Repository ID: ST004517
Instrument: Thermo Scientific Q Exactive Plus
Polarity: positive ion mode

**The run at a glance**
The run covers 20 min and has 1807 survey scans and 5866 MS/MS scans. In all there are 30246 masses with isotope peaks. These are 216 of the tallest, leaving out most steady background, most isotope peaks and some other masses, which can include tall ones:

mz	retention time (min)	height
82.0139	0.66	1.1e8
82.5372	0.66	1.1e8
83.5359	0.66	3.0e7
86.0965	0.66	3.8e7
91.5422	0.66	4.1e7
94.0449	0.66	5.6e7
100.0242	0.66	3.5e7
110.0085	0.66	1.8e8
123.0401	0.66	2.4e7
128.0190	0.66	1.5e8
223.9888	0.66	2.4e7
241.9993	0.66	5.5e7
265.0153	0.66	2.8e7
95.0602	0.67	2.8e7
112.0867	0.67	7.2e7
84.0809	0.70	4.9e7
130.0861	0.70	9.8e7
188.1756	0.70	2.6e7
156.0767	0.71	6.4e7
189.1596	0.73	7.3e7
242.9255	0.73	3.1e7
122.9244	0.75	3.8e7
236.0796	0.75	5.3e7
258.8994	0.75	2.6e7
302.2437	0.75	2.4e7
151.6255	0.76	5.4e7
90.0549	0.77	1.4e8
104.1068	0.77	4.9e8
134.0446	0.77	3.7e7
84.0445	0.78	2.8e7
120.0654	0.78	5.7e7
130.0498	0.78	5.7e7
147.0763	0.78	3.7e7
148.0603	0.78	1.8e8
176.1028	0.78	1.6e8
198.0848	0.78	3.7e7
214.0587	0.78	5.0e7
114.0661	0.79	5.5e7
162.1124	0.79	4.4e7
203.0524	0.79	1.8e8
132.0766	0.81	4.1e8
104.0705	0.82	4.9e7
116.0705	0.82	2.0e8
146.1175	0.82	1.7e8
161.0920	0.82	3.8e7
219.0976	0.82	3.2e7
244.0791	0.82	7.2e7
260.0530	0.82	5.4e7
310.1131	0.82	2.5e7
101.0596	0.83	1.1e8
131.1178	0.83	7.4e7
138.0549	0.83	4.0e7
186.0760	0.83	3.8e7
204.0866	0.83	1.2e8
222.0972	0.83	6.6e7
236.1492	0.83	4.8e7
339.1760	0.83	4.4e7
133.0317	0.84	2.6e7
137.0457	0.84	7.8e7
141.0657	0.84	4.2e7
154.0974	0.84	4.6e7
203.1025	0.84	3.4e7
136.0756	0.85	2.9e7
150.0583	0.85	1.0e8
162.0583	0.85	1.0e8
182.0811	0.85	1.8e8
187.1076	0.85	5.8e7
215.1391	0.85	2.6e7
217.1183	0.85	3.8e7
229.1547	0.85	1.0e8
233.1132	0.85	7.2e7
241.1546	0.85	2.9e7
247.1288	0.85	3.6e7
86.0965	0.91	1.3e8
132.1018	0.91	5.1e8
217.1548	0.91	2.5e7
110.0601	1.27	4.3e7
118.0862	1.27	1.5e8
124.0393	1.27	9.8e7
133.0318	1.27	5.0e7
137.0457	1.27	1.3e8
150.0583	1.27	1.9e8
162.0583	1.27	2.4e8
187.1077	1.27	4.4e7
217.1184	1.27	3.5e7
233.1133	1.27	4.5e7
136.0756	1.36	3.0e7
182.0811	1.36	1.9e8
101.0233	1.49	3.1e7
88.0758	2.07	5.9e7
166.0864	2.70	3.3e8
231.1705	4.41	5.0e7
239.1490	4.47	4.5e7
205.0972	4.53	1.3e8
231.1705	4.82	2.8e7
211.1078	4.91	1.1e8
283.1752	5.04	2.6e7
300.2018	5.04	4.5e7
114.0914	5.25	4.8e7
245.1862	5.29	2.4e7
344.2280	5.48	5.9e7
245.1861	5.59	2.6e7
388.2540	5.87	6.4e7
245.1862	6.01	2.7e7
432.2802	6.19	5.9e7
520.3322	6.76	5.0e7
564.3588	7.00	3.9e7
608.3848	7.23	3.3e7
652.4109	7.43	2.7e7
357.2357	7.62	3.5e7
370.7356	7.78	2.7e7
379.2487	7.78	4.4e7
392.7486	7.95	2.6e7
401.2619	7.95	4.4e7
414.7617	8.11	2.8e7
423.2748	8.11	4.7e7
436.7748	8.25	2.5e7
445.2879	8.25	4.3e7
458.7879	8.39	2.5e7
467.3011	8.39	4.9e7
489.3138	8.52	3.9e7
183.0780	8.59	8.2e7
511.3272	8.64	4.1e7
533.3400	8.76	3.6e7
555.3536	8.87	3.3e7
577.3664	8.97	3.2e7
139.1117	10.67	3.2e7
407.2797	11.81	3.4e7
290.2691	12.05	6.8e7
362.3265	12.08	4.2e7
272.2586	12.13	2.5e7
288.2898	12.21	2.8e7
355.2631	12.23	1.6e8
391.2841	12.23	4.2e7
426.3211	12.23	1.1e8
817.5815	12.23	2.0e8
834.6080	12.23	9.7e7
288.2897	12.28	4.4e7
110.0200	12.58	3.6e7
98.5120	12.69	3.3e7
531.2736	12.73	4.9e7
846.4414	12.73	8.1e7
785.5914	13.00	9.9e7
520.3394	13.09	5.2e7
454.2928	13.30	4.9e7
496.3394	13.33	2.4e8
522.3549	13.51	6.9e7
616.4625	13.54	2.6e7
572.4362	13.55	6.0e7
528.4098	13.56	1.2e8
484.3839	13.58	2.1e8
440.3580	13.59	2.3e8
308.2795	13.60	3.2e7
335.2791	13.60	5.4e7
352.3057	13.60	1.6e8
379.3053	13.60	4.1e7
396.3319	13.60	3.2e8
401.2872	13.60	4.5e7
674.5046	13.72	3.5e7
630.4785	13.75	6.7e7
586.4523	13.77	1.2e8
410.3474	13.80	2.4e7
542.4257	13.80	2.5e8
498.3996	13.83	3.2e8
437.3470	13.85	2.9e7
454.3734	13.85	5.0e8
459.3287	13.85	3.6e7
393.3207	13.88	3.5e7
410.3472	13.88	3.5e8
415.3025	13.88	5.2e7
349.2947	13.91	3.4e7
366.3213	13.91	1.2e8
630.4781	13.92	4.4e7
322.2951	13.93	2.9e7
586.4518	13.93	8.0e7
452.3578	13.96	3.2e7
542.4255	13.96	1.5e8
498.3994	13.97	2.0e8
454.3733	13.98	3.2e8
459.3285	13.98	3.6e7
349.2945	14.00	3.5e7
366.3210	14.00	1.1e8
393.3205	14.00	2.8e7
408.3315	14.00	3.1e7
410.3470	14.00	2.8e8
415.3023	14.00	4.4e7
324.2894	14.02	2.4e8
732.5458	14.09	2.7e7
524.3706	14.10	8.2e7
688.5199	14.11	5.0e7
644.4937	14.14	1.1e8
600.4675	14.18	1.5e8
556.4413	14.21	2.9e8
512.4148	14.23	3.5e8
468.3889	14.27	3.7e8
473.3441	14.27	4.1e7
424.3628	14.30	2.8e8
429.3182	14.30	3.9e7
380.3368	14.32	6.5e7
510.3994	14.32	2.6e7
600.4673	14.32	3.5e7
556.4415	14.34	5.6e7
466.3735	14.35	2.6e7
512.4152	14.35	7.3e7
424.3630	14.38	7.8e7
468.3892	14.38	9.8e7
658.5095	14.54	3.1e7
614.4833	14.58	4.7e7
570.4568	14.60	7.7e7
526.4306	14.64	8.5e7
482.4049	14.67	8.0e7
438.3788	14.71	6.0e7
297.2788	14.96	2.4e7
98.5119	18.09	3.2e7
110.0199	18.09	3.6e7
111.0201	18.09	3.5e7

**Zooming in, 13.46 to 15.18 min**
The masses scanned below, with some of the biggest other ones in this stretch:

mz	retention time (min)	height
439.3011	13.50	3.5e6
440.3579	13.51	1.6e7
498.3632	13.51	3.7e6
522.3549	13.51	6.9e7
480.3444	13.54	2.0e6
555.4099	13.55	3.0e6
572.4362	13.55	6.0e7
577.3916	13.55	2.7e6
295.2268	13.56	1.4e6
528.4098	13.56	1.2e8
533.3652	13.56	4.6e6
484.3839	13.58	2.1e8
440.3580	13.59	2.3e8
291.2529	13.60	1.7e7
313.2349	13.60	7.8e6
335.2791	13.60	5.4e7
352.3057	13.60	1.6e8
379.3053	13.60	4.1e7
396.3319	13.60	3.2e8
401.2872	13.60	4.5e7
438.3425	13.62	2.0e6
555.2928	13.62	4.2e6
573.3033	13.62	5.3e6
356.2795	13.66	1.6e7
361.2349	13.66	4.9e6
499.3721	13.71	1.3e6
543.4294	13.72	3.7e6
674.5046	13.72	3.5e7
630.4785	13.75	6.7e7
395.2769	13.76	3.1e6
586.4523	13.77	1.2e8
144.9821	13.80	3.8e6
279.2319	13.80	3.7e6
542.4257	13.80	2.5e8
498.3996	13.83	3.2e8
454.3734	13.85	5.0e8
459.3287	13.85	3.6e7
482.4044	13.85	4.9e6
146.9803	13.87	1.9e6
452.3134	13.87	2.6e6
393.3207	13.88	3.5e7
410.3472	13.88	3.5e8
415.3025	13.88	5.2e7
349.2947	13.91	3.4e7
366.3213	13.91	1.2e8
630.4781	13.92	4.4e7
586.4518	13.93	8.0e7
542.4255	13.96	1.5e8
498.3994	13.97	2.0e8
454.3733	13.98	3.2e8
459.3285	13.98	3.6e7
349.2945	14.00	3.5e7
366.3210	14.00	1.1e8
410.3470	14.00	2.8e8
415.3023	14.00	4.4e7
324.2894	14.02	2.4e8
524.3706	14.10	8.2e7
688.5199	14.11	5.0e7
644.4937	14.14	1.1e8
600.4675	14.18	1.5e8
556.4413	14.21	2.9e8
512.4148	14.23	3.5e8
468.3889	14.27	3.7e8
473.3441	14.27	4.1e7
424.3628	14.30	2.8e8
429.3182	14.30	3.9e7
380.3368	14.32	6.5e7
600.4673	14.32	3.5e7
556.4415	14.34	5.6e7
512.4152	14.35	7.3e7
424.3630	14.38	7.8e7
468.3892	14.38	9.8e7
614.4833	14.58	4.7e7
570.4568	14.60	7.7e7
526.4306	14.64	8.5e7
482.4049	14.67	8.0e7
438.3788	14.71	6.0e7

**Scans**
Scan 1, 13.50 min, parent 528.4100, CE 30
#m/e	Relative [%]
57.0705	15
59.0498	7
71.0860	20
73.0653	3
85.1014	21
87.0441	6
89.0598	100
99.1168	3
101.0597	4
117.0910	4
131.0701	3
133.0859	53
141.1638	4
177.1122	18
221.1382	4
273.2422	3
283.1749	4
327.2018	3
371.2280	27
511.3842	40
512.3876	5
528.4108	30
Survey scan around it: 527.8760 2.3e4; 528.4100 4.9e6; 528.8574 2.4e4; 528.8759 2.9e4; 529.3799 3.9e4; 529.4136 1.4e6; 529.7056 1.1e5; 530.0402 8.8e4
[M+NH4]+ of C26H54O9; a weak lead is CCCCCCCCCCOCCOCCOCCOCCOCCOCCOCCOCCO or something close to it. Confidence 0.59.
Peak assignments:
  528.4108 = C26H58NO9+ (precursor)
  511.3842 = C26H55O9+
  371.2280 = C16H35O9+
  221.1382 = C10H21O5+
  177.1122 = C8H17O4+
  141.1638 = C10H21+
  89.0598 = C4H9O2+
  87.0441 = C4H7O2+
  85.1014 = C6H13+
  71.0860 = C5H11+
  59.0498 = C3H7O+
  57.0705 = C4H9+

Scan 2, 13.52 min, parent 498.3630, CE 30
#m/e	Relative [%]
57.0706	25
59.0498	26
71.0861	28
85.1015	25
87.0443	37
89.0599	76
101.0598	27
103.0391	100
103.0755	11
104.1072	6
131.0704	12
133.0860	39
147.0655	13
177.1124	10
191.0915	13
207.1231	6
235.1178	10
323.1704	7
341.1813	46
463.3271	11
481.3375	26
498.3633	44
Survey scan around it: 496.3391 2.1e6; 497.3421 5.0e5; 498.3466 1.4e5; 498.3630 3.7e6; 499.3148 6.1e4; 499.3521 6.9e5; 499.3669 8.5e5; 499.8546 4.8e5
[M+NH4]+ of C24H48O9; a weak lead is CCCCCCCCCCOCCOCCOCCOCCOCCOCCOCC(=O)O or something close to it. Confidence 0.69.
Peak assignments:
  498.3633 = C24H52NO9+ (precursor)
  481.3375 = C24H49O9+
  463.3271 = C24H47O8+
  341.1813 = C14H29O9+
  235.1178 = C10H19O6+
  207.1231 = C9H19O5+
  191.0915 = C8H15O5+
  177.1124 = C8H17O4+
  147.0655 = C6H11O4+
  131.0704 = C6H11O3+
  103.0755 = C5H11O2+
  103.0391 = C4H7O3+
  101.0598 = C5H9O2+
  89.0599 = C4H9O2+
  87.0443 = C4H7O2+
  85.1015 = C6H13+
  71.0861 = C5H11+
  59.0498 = C3H7O+
  57.0706 = C4H9+

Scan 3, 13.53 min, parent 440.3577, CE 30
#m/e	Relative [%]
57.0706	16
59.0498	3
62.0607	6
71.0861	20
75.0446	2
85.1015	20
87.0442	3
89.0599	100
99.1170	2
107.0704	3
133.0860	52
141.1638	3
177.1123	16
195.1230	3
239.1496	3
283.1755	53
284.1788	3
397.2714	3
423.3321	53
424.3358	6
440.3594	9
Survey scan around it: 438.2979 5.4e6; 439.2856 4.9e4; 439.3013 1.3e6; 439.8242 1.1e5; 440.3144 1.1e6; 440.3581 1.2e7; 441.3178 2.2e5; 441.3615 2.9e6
[M+NH4]+ of C22H46O7; a weak lead is CCCCCCCCCCOCCOCCOCCOCCOCCOCCO or something close to it. Confidence 0.51. Class: Organooxygen compounds.
Peak assignments:
  440.3594 = C22H50NO7+ (precursor)
  423.3321 = C22H47O7+
  283.1755 = C12H27O7+
  177.1123 = C8H17O4+
  89.0599 = C4H9O2+
  85.1015 = C6H13+
  71.0861 = C5H11+
  57.0706 = C4H9+
Candidates for C22H46O7 [M+NH4]+, with the chance of each:
  CCCCCCCCCCOCCOCCOCCOCCOCCOCCO (42%)
  CCCCCCCCC(C)OCCOCCOCCOCCOCCOCCO (in silico) (5%)
  CCCCCC(CCC)COCCOCCOCCOCCOCCOCCO (5%)
  something else (48%)

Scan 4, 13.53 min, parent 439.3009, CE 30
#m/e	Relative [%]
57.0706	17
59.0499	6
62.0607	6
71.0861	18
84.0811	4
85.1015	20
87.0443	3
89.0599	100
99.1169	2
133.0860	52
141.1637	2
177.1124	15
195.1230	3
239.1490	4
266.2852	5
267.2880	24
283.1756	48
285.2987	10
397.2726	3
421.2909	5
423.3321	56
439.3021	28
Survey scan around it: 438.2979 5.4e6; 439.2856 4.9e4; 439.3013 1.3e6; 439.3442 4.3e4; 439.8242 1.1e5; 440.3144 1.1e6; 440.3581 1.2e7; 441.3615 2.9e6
Composition C21H45NO6P+; not identified further. The selected precursor is its M+1 isotope peak. Confidence 0.97.

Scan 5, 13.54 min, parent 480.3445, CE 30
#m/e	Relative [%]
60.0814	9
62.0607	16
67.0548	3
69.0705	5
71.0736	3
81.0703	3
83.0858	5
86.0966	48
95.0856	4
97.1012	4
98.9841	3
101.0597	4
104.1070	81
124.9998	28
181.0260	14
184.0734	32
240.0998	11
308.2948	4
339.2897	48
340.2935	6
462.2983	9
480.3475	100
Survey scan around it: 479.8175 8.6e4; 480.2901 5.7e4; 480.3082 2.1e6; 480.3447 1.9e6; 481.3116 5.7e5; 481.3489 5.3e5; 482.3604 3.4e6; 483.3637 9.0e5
Likely formula C24H50NO6P ([M+H]+, ion C24H51NO6P+). Confidence 0.93. The spectrum may be mixed.
Peak assignments:
  480.3475 = C24H51NO6P+ (precursor)
  339.2897 = C21H39O3+
  308.2948 = C20H38NO+
  240.0998 = C8H19NO5P+
  184.0734 = C5H15NO4P+
  181.0260 = C5H10O5P+
  124.9998 = C2H6O4P+
  104.1070 = C5H14NO+
  101.0597 = C5H9O2+
  97.1012 = C7H13+
  95.0856 = C7H11+
  86.0966 = C5H12N+
  83.0858 = C6H11+
  81.0703 = C6H9+
  69.0705 = C5H9+
  62.0607 = C2H8NO+
  60.0814 = C3H10N+

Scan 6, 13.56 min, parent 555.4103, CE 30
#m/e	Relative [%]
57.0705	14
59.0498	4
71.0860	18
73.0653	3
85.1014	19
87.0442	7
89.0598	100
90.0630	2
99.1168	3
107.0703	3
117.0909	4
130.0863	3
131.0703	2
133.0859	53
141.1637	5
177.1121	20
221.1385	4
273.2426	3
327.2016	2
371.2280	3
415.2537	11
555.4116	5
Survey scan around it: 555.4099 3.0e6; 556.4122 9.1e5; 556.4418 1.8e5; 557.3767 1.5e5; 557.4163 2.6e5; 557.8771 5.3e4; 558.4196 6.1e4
[M+H]+ of C28H58O10; a weak lead is CCCCCCCCCCOCCOCCOCCOCCOCCOCCOCCOCCOCCO or something close to it. Confidence 0.51.
Peak assignments:
  555.4116 = C28H59O10+ (precursor)
  415.2537 = C18H39O10+
  221.1385 = C10H21O5+
  177.1121 = C8H17O4+
  141.1637 = C10H21+
  117.0909 = C6H13O2+
  89.0598 = C4H9O2+
  87.0442 = C4H7O2+
  85.1014 = C6H13+
  71.0860 = C5H11+
  59.0498 = C3H7O+
  57.0705 = C4H9+

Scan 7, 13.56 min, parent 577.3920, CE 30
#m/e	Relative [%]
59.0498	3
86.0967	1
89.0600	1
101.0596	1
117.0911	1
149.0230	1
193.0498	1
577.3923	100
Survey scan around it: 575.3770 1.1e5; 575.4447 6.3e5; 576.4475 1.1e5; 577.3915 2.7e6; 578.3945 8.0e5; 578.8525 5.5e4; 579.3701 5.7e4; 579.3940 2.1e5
Appears at about the same time as scan 6, and the two masses fit one molecule, C28H58O10, as [M+H]+ there and [M+Na]+ here. Going by this scan only: Low-mass fragments fit 117.0911 C6H13O2+, 101.0596 C5H9O2+, 89.0600 C4H9O2+, 86.0967 C5H12N+, 59.0498 C3H7O+. Often a marker: 89.0600 (polyethylene glycol unit), 86.0967 (leucine or isoleucine immonium); isomers are possible. Formula: undetermined. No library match.

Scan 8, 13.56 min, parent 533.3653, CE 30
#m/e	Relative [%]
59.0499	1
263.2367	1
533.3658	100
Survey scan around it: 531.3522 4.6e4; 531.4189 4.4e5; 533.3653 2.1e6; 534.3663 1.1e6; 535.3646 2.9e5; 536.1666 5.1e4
Comes out with scan 1, and together they fit one molecule, C26H54O9, as [M+NH4]+ there and [M+Na]+ here. [M+Na]+ of C26H54O9; a weak lead is CCCCCCCCCCOCCOCCOCCOCCOCCOCCOCCOCCO or something close to it. Confidence 0.57. Class: Organooxygen compounds. Another ion of the same compound would help confirm this.
Peak assignments:
  533.3658 = C26H54NaO9+ (precursor)
  263.2367 = C18H31O+
  59.0499 = C3H7O+

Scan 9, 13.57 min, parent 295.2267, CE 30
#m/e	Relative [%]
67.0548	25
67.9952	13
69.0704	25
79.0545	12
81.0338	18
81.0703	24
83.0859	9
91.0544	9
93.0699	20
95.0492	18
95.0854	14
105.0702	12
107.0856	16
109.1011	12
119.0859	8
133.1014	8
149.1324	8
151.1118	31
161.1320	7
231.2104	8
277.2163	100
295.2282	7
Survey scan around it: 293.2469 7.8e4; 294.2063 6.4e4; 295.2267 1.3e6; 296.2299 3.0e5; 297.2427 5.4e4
Likely formula C18H30O3 ([M+H]+, ion C18H31O3+). Confidence 0.98.
Peak assignments:
  295.2282 = C18H31O3+ (precursor)
  277.2163 = C18H29O2+
  231.2104 = C17H27+
  161.1320 = C12H17+
  151.1118 = C10H15O+
  149.1324 = C11H17+
  119.0859 = C9H11+
  109.1011 = C8H13+
  107.0856 = C8H11+
  105.0702 = C8H9+
  95.0854 = C7H11+
  95.0492 = C6H7O+
  93.0699 = C7H9+
  91.0544 = C7H7+
  83.0859 = C6H11+
  81.0703 = C6H9+
  81.0338 = C5H5O+
  79.0545 = C6H7+
  69.0704 = C5H9+
  67.0548 = C5H7+

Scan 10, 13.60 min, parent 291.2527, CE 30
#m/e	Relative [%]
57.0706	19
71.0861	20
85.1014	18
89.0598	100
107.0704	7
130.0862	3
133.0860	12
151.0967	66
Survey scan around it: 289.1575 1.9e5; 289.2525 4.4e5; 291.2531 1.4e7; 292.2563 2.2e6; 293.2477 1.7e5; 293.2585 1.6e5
[M+H]+ of C16H34O4; probably 2-[2-(2-decoxyethoxy)ethoxy]ethanol, CCCCCCCCCCOCCOCCOCCO or a near isomer. Confidence 0.72.
Peak assignments:
  151.0967 = C6H15O4+
  107.0704 = C4H11O3+
  85.1014 = C6H13+
  71.0861 = C5H11+
  57.0706 = C4H9+

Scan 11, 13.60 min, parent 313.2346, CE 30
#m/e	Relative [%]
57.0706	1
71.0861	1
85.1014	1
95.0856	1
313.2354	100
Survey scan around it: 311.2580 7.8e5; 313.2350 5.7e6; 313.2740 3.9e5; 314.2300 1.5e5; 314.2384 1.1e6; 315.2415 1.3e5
Comes out with scan 10, and together they fit one molecule, C16H34O4, as [M+H]+ there and [M+Na]+ here. [M+Na]+ of C16H34O4; a weak lead is 2-[2-(2-decoxyethoxy)ethoxy]ethanol, CCCCCCCCCCOCCOCCOCCO or something close to it. Another ion of the same compound would help confirm this. Confidence 0.50.
Peak assignments:
  313.2354 = C16H34NaO4+ (precursor)
  95.0856 = C7H11+
  85.1014 = C6H13+
  71.0861 = C5H11+
  57.0706 = C4H9+

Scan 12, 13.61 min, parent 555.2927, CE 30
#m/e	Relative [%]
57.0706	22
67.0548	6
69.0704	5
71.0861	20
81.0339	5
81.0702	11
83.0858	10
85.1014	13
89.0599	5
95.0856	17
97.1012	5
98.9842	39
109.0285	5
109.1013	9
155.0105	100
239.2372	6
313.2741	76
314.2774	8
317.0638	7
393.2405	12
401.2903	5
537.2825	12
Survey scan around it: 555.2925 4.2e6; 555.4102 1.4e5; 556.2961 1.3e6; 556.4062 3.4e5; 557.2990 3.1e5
Likely the lipid LPI 16:0 (C25H49O12P, [M+H-H2O]+). Confidence 0.83.
Peak assignments:
  537.2825 = C25H46O10P+
  401.2903 = C22H41O6+
  393.2405 = C19H38O6P+
  317.0638 = C9H18O10P+
  313.2741 = C19H37O3+
  239.2372 = C16H31O+
  155.0105 = C3H8O5P+
  109.1013 = C8H13+
  109.0285 = C6H5O2+
  98.9842 = H4O4P+
  97.1012 = C7H13+
  95.0856 = C7H11+
  89.0599 = C4H9O2+
  85.1014 = C6H13+
  83.0858 = C6H11+
  81.0702 = C6H9+
  81.0339 = C5H5O+
  71.0861 = C5H11+
  69.0704 = C5H9+
  67.0548 = C5H7+
  57.0706 = C4H9+

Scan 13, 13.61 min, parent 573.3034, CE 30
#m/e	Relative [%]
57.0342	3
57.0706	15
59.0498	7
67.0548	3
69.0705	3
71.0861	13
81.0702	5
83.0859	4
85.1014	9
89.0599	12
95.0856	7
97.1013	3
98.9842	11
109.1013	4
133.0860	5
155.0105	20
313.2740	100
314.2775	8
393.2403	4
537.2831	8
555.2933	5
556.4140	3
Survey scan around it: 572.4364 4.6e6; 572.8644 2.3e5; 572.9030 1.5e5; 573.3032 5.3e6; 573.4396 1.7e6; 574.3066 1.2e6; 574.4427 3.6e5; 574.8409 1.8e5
Appears at about the same time as scan 12, and together they fit one molecule, C25H49O12P, as [M+H-H2O]+ there and [M+H]+ here. Likely the lipid LPI 16:0 (C25H49O12P, [M+H]+). Confidence 0.77.
Peak assignments:
  555.2933 = C25H48O11P+
  537.2831 = C25H46O10P+
  393.2403 = C19H38O6P+
  313.2740 = C19H37O3+
  155.0105 = C3H8O5P+
  109.1013 = C8H13+
  98.9842 = H4O4P+
  95.0856 = C7H11+
  89.0599 = C4H9O2+
  85.1014 = C6H13+
  83.0859 = C6H11+
  81.0702 = C6H9+
  71.0861 = C5H11+
  59.0498 = C3H7O+
  57.0706 = C4H9+

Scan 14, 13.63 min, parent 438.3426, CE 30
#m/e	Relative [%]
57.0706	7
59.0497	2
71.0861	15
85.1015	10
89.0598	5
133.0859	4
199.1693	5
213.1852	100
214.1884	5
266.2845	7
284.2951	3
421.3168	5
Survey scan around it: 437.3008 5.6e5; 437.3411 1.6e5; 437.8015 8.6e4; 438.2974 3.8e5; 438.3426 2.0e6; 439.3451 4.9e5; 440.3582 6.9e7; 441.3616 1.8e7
Ion formula probably C22H48NO7+. Confidence 0.67.
Peak assignments:
  421.3168 = C22H45O7+
  213.1852 = C13H25O2+
  199.1693 = C12H23O2+
  89.0598 = C4H9O2+
  85.1015 = C6H13+
  71.0861 = C5H11+
  57.0706 = C4H9+

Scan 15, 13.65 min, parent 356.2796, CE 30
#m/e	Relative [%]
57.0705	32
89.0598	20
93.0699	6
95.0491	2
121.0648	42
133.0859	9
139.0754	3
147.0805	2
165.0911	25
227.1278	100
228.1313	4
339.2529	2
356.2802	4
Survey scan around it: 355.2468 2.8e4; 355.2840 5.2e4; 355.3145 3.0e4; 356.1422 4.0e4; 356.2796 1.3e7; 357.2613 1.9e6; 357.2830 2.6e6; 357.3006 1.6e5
Likely CC(C)(C)CC(C)(C)c1ccc(OCCOCCOCCO)cc1 (C20H34O4, [M+NH4]+). Confidence 0.73.
Peak assignments:
  356.2802 = C20H38NO4+ (precursor)
  227.1278 = C12H19O4+
  165.0911 = C10H13O2+
  121.0648 = C8H9O+
  93.0699 = C7H9+
  57.0705 = C4H9+
Candidates for C20H34O4 [M+NH4]+, with the chance of each:
  CC(C)(C)CC(C)(C)c1ccc(OCCOCCOCCO)cc1 (73%)
  something else (27%)

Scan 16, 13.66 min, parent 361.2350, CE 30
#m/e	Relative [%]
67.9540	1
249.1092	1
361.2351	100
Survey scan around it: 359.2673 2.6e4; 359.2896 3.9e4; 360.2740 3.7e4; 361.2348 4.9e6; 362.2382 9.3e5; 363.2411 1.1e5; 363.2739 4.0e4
Appears at about the same time as scan 15, and together they fit one molecule, C20H34O4, as [M+NH4]+ there and [M+Na]+ here. The ion is then C20H34NaO4+.
Peak assignments:
  361.2351 = C20H34NaO4+ (precursor)
  249.1092 = C12H18NaO4+

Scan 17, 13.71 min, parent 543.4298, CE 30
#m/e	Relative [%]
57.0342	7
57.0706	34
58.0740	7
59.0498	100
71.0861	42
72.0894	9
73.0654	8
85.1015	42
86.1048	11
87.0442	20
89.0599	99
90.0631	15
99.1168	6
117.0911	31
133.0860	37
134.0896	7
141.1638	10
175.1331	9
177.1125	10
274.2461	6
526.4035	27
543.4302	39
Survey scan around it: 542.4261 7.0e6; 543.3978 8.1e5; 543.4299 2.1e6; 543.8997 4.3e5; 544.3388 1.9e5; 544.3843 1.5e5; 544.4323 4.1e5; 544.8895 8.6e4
[M+NH4]+ of C27H56O9; a weak lead is CCCCCCCCCCOCC(C)OCCOCCOCCOCCOCCOCCOCCO or something close to it. Confidence 0.51. Class: Organooxygen compounds. The selected precursor is its M+1 isotope peak.

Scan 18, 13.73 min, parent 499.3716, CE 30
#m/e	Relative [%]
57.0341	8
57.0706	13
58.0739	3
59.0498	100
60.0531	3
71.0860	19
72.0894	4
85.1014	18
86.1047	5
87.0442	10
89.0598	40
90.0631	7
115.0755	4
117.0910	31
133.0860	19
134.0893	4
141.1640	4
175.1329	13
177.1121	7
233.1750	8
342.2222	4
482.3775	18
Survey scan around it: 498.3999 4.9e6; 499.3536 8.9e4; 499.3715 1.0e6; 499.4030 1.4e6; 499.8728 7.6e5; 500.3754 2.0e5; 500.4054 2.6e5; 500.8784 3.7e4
Low-mass fragments fit 117.0910 C6H13O2+, 89.0598 C4H9O2+, 87.0442 C4H7O2+, 85.1014 C6H13+, 71.0860 C5H11+, 57.0341 C3H5O+. Often a marker: 89.0598 (polyethylene glycol unit); isomers are possible. Formula: undetermined. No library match. The spectrum may be mixed.

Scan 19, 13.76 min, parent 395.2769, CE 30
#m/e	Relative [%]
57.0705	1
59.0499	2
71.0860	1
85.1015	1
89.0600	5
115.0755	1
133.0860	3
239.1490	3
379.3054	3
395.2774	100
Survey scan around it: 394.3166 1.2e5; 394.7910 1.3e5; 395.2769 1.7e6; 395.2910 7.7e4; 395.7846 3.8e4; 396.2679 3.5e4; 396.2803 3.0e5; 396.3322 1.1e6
Likely formula C21H40O5 ([M+Na]+, ion C21H40NaO5+). Confidence 0.83.
Peak assignments:
  395.2774 = C21H40NaO5+ (precursor)
  115.0755 = C6H11O2+
  85.1015 = C6H13+
  71.0860 = C5H11+
  59.0499 = C3H7O+
  57.0705 = C4H9+

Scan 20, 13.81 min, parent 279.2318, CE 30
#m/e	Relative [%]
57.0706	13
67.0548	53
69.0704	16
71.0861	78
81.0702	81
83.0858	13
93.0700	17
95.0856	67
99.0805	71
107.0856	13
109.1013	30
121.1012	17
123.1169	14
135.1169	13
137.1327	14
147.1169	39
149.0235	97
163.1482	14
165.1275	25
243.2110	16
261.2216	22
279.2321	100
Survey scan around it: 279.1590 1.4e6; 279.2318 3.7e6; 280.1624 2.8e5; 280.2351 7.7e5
Composition C18H31O2+; not identified further. Confidence 1.00.
Peak assignments:
  279.2321 = C18H31O2+ (precursor)
  261.2216 = C18H29O+
  243.2110 = C18H27+
  165.1275 = C11H17O+
  163.1482 = C12H19+
  147.1169 = C11H15+
  137.1327 = C10H17+
  135.1169 = C10H15+
  123.1169 = C9H15+
  121.1012 = C9H13+
  109.1013 = C8H13+
  107.0856 = C8H11+
  99.0805 = C6H11O+
  95.0856 = C7H11+
  93.0700 = C7H9+
  83.0858 = C6H11+
  81.0702 = C6H9+
  71.0861 = C5H11+
  69.0704 = C5H9+
  67.0548 = C5H7+
  57.0706 = C4H9+

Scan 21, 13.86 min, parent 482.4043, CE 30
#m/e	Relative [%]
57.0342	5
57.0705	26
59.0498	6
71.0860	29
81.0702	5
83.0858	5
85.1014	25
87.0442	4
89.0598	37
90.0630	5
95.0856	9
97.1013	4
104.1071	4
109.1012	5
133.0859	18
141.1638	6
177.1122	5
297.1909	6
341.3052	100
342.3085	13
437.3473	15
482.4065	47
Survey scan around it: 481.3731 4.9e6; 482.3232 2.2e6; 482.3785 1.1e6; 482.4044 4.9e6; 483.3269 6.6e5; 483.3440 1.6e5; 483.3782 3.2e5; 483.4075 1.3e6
Likely formula C25H52O7 ([M+NH4]+, ion C25H56NO7+). This scan alone may not settle the call. Confidence 0.92.
Peak assignments:
  482.4065 = C25H56NO7+ (precursor)
  437.3473 = C23H49O7+
  297.1909 = C13H29O7+
  141.1638 = C10H21+
  109.1012 = C8H13+
  97.1013 = C7H13+
  95.0856 = C7H11+
  85.1014 = C6H13+
  83.0858 = C6H11+
  81.0702 = C6H9+
  71.0860 = C5H11+
  59.0498 = C3H7O+
  57.0705 = C4H9+
  57.0342 = C3H5O+
Candidates for C25H52O7 [M+NH4]+, with the chance of each:
  CCCCCCCCCCOCC(C)OCC(C)OCC(C)OCCOCCOCCO (in silico) (19%)
  CCCCCCCCCCCCCOCCOCCOCCOCCOCCOCCO (3%)
  something else (78%)

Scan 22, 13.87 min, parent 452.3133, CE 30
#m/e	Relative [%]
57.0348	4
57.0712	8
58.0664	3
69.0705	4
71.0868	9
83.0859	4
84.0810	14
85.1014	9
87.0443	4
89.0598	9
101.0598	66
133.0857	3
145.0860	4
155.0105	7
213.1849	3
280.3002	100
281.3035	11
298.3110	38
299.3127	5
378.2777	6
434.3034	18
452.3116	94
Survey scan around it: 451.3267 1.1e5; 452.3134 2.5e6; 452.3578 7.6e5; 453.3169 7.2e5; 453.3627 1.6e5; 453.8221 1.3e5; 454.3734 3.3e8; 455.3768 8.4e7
Likely the lipid LPE O-17:1 (C22H46NO6P, [M+H]+). Confidence 0.77.
Peak assignments:
  452.3116 = C22H47NO6P+ (precursor)
  434.3034 = C22H45NO5P+
  378.2777 = C19H41NO4P+
  298.3110 = C19H40NO+
  280.3002 = C19H38N+
  155.0105 = C3H8O5P+
  145.0860 = C7H13O3+
  101.0598 = C5H9O2+
  85.1014 = C6H13+
  84.0810 = C5H10N+
  83.0859 = C6H11+
  69.0705 = C5H9+

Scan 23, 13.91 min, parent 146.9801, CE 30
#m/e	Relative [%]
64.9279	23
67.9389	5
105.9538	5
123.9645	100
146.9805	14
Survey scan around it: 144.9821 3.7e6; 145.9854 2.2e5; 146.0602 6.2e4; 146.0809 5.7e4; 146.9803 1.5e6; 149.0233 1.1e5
Probably not a sample metabolite as such: magnesium adduct ion, MgC2H4N2O2Cl+. Confidence 0.69.

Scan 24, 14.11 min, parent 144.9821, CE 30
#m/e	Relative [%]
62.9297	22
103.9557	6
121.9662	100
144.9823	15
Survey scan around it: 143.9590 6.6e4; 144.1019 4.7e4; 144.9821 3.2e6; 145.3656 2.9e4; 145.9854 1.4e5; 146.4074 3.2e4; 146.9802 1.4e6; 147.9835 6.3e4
Likely inorganic or metal-containing ion. Confidence 0.80.

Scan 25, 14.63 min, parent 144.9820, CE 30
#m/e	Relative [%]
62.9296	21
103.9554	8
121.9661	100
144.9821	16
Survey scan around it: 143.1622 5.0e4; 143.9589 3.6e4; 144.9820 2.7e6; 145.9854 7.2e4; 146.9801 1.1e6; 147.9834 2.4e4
Likely inorganic or metal-containing ion. Confidence 0.80.

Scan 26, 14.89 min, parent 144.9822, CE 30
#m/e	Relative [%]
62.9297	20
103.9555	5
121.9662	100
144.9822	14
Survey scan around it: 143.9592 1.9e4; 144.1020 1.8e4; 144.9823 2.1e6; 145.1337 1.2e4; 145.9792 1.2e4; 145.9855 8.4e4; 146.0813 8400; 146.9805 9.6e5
Likely inorganic or metal-containing ion. Confidence 0.80.

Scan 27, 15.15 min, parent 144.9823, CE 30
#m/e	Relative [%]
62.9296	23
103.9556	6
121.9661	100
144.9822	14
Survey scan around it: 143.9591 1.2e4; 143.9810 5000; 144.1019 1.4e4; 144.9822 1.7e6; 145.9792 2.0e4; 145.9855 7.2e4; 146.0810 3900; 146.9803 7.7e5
Likely inorganic or metal-containing ion. Confidence 0.80.

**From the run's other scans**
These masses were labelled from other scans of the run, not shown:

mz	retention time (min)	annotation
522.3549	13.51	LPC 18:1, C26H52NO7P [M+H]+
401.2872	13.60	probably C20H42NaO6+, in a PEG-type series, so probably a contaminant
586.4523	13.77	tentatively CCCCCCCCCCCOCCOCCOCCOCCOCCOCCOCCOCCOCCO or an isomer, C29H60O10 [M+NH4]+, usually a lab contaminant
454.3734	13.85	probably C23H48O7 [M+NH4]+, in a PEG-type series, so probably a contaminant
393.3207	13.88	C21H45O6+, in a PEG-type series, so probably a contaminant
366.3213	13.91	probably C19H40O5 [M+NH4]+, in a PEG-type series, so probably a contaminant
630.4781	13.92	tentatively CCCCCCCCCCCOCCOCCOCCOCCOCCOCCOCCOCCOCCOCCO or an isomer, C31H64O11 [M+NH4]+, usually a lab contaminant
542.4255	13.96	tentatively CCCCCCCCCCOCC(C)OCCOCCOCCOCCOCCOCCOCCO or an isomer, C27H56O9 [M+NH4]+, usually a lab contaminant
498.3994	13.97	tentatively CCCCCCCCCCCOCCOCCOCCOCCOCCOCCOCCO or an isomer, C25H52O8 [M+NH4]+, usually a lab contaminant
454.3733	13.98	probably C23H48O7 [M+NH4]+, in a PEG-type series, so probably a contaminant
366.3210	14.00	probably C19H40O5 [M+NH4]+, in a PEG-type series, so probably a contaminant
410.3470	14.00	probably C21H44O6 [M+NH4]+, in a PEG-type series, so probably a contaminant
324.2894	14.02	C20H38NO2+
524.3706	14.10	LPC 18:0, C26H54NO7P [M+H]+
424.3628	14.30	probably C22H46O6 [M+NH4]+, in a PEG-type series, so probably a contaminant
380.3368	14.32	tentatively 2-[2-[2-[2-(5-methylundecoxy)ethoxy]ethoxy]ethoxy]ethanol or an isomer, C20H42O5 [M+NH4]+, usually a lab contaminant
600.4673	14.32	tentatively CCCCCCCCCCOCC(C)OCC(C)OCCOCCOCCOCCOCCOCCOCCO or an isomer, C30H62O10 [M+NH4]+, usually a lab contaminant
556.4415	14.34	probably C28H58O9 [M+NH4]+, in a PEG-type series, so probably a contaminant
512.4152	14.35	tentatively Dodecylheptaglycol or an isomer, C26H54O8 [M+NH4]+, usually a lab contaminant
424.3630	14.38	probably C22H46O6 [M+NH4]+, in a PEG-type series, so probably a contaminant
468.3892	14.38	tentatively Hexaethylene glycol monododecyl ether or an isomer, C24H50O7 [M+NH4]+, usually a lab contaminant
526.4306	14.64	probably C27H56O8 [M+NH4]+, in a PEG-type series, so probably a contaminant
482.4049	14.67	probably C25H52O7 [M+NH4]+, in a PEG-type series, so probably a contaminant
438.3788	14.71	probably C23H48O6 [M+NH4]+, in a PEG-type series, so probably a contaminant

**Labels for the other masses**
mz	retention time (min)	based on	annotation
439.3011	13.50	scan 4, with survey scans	probably an isotope peak of 438.2977
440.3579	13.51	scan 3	tentatively CCCCCCCCCCOCCOCCOCCOCCOCCOCCO or an isomer, C22H46O7 [M+NH4]+, usually a lab contaminant
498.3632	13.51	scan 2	tentatively CCCCCCCCCCOCCOCCOCCOCCOCCOCCOCC(=O)O or an isomer, C24H48O9 [M+NH4]+, usually a lab contaminant
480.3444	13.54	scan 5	probably C24H50NO6P [M+H]+ (the spectrum may be mixed)
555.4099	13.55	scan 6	tentatively CCCCCCCCCCOCCOCCOCCOCCOCCOCCOCCOCCOCCO or an isomer, C28H58O10 [M+H]+, usually a lab contaminant
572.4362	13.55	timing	probably [M+NH4]+ of the molecule that gives 555.4099 (tentatively CCCCCCCCCCOCCOCCOCCOCCOCCOCCOCCOCCOCCO or an isomer), usually a lab contaminant
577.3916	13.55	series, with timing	probably [M+Na]+ of the molecule that gives 555.4099 (tentatively CCCCCCCCCCOCCOCCOCCOCCOCCOCCOCCOCCOCCO or an isomer), usually a lab contaminant
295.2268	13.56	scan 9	probably C18H30O3 [M+H]+
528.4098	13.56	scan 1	tentatively CCCCCCCCCCOCCOCCOCCOCCOCCOCCOCCOCCO or an isomer, C26H54O9 [M+NH4]+, usually a lab contaminant
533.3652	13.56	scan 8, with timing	probably [M+Na]+ of the molecule that gives 528.4098 (tentatively CCCCCCCCCCOCCOCCOCCOCCOCCOCCOCCOCCO or an isomer), usually a lab contaminant
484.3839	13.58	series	probably an ethoxylated polymer, in a series 44.026 Da apart in neutral mass
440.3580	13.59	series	probably an ethoxylated polymer, in a series 44.026 Da apart in neutral mass
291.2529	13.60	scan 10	likely 2-[2-(2-decoxyethoxy)ethoxy]ethanol or an isomer, C16H34O4 [M+H]+, usually a lab contaminant
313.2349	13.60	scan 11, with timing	probably [M+Na]+ of the molecule that gives 291.2529 (likely 2-[2-(2-decoxyethoxy)ethoxy]ethanol or an isomer), usually a lab contaminant
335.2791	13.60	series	probably an ethoxylated polymer, in a series 44.026 Da apart in neutral mass
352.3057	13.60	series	probably an ethoxylated polymer, in a series 44.026 Da apart in neutral mass
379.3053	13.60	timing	probably [M+H]+ of the molecule that gives 401.2872 (C20H42O6), in a PEG-type series, so probably a contaminant
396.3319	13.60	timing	probably [M+NH4]+ of the molecule that gives 401.2872 (C20H42O6), in a PEG-type series, so probably a contaminant
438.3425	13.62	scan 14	tentatively C22H48NO7+
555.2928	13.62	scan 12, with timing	probably [M+H-H2O]+ of the molecule that gives 573.3033 (likely LPI 16:0)
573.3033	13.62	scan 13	likely LPI 16:0, C25H49O12P [M+H]+
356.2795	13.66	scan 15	likely CC(C)(C)CC(C)(C)c1ccc(OCCOCCOCCO)cc1, C20H34O4 [M+NH4]+, usually a lab contaminant
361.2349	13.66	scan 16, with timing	probably [M+Na]+ of the molecule that gives 356.2795 (likely CC(C)(C)CC(C)(C)c1ccc(OCCOCCOCCO)cc1), usually a lab contaminant
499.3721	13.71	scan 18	no label
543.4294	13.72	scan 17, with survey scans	probably an isotope peak of 542.4260
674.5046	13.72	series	probably an ethoxylated polymer, in a series 44.026 Da apart in neutral mass
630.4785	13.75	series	probably an ethoxylated polymer, in a series 44.026 Da apart in neutral mass
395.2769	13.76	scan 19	probably C21H40O5 [M+Na]+
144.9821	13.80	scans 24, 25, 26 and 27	probably an inorganic or metal-containing ion
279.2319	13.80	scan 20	C18H31O2+
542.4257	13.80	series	probably an ethoxylated polymer, in a series 44.026 Da apart in neutral mass
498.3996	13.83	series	probably an ethoxylated polymer, in a series 44.026 Da apart in neutral mass
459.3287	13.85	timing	probably [M+Na]+ of the molecule that gives 454.3734 (C23H48O7), in a PEG-type series, so probably a contaminant
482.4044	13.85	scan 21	probably C25H52O7 [M+NH4]+, in a PEG-type series, so probably a contaminant
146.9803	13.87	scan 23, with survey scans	probably an isotope peak of 144.9821
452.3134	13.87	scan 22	likely LPE O-17:1, C22H46NO6P [M+H]+
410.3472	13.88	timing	probably [M+NH4]+ of the molecule that gives 393.3207 (C21H44O6), in a PEG-type series, so probably a contaminant
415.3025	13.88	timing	probably [M+Na]+ of the molecule that gives 393.3207 (C21H44O6), in a PEG-type series, so probably a contaminant
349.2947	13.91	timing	probably [M+H]+ of the molecule that gives 366.3213 (C19H40O5), in a PEG-type series, so probably a contaminant
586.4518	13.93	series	probably an ethoxylated polymer, in a series 44.026 Da apart in neutral mass
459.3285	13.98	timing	probably [M+Na]+ of the molecule that gives 454.3733 (C23H48O7), in a PEG-type series, so probably a contaminant
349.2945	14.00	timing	probably [M+H]+ of the molecule that gives 366.3210 (C19H40O5), in a PEG-type series, so probably a contaminant
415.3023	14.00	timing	probably [M+Na]+ of the molecule that gives 410.3470 (C21H44O6), in a PEG-type series, so probably a contaminant
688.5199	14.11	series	probably an ethoxylated polymer, in a series 44.026 Da apart in neutral mass
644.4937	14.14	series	probably an ethoxylated polymer, in a series 44.026 Da apart in neutral mass
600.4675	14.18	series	probably an ethoxylated polymer, in a series 44.026 Da apart in neutral mass
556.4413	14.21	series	probably an ethoxylated polymer, in a series 44.026 Da apart in neutral mass
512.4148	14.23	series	probably an ethoxylated polymer, in a series 44.026 Da apart in neutral mass
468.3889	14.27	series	probably an ethoxylated polymer, in a series 44.026 Da apart in neutral mass
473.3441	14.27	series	probably an ethoxylated polymer, in a series 44.026 Da apart in neutral mass
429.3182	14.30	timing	probably [M+Na]+ of the molecule that gives 424.3628 (C22H46O6), in a PEG-type series, so probably a contaminant
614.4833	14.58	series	probably an ethoxylated polymer, in a series 44.026 Da apart in neutral mass
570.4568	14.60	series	probably an ethoxylated polymer, in a series 44.026 Da apart in neutral mass

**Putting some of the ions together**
- At 13.55 min, 3 masses probably come from one molecule, tentatively CCCCCCCCCCOCCOCCOCCOCCOCCOCCOCCOCCOCCO or an isomer (C28H58O10), usually a lab contaminant: 555.4099 [M+H]+, 577.3916 [M+Na]+ and 572.4362 [M+NH4]+.
- At 13.56 min, 2 masses probably come from one molecule, tentatively CCCCCCCCCCOCCOCCOCCOCCOCCOCCOCCOCCO or an isomer (C26H54O9), usually a lab contaminant: 528.4098 [M+NH4]+ and 533.3652 [M+Na]+.
- At 13.60 min, 2 masses probably come from one molecule, likely 2-[2-(2-decoxyethoxy)ethoxy]ethanol or an isomer (C16H34O4), usually a lab contaminant: 291.2529 [M+H]+ and 313.2349 [M+Na]+.
- At 13.60 min, 3 masses probably come from one molecule, C20H42O6, in a PEG-type series, so probably a contaminant: 401.2872 [M+Na]+, 379.3053 [M+H]+ and 396.3319 [M+NH4]+.
- At 13.62 min, 2 masses probably come from one molecule, likely LPI 16:0 (C25H49O12P): 573.3033 [M+H]+ and 555.2928 [M+H-H2O]+.
- At 13.66 min, 2 masses probably come from one molecule, likely CC(C)(C)CC(C)(C)c1ccc(OCCOCCOCCO)cc1 (C20H34O4), usually a lab contaminant: 356.2795 [M+NH4]+ and 361.2349 [M+Na]+.
- At 13.85 min, 2 masses probably come from one molecule, C23H48O7, in a PEG-type series, so probably a contaminant: 454.3734 [M+NH4]+ and 459.3287 [M+Na]+.
- At 13.88 min, 3 masses probably come from one molecule, C21H44O6, in a PEG-type series, so probably a contaminant: 393.3207 [M+H]+, 415.3025 [M+Na]+ and 410.3472 [M+NH4]+.
- At 13.91 min, 2 masses probably come from one molecule, C19H40O5, in a PEG-type series, so probably a contaminant: 366.3213 [M+NH4]+ and 349.2947 [M+H]+.
- At 13.98 min, 2 masses probably come from one molecule, C23H48O7, in a PEG-type series, so probably a contaminant: 454.3733 [M+NH4]+ and 459.3285 [M+Na]+.
- At 14.00 min, 2 masses probably come from one molecule, C21H44O6, in a PEG-type series, so probably a contaminant: 410.3470 [M+NH4]+ and 415.3023 [M+Na]+.
- At 14.00 min, 2 masses probably come from one molecule, C19H40O5, in a PEG-type series, so probably a contaminant: 366.3210 [M+NH4]+ and 349.2945 [M+H]+.
- At 14.30 min, 2 masses probably come from one molecule, C22H46O6, in a PEG-type series, so probably a contaminant: 424.3628 [M+NH4]+ and 429.3182 [M+Na]+.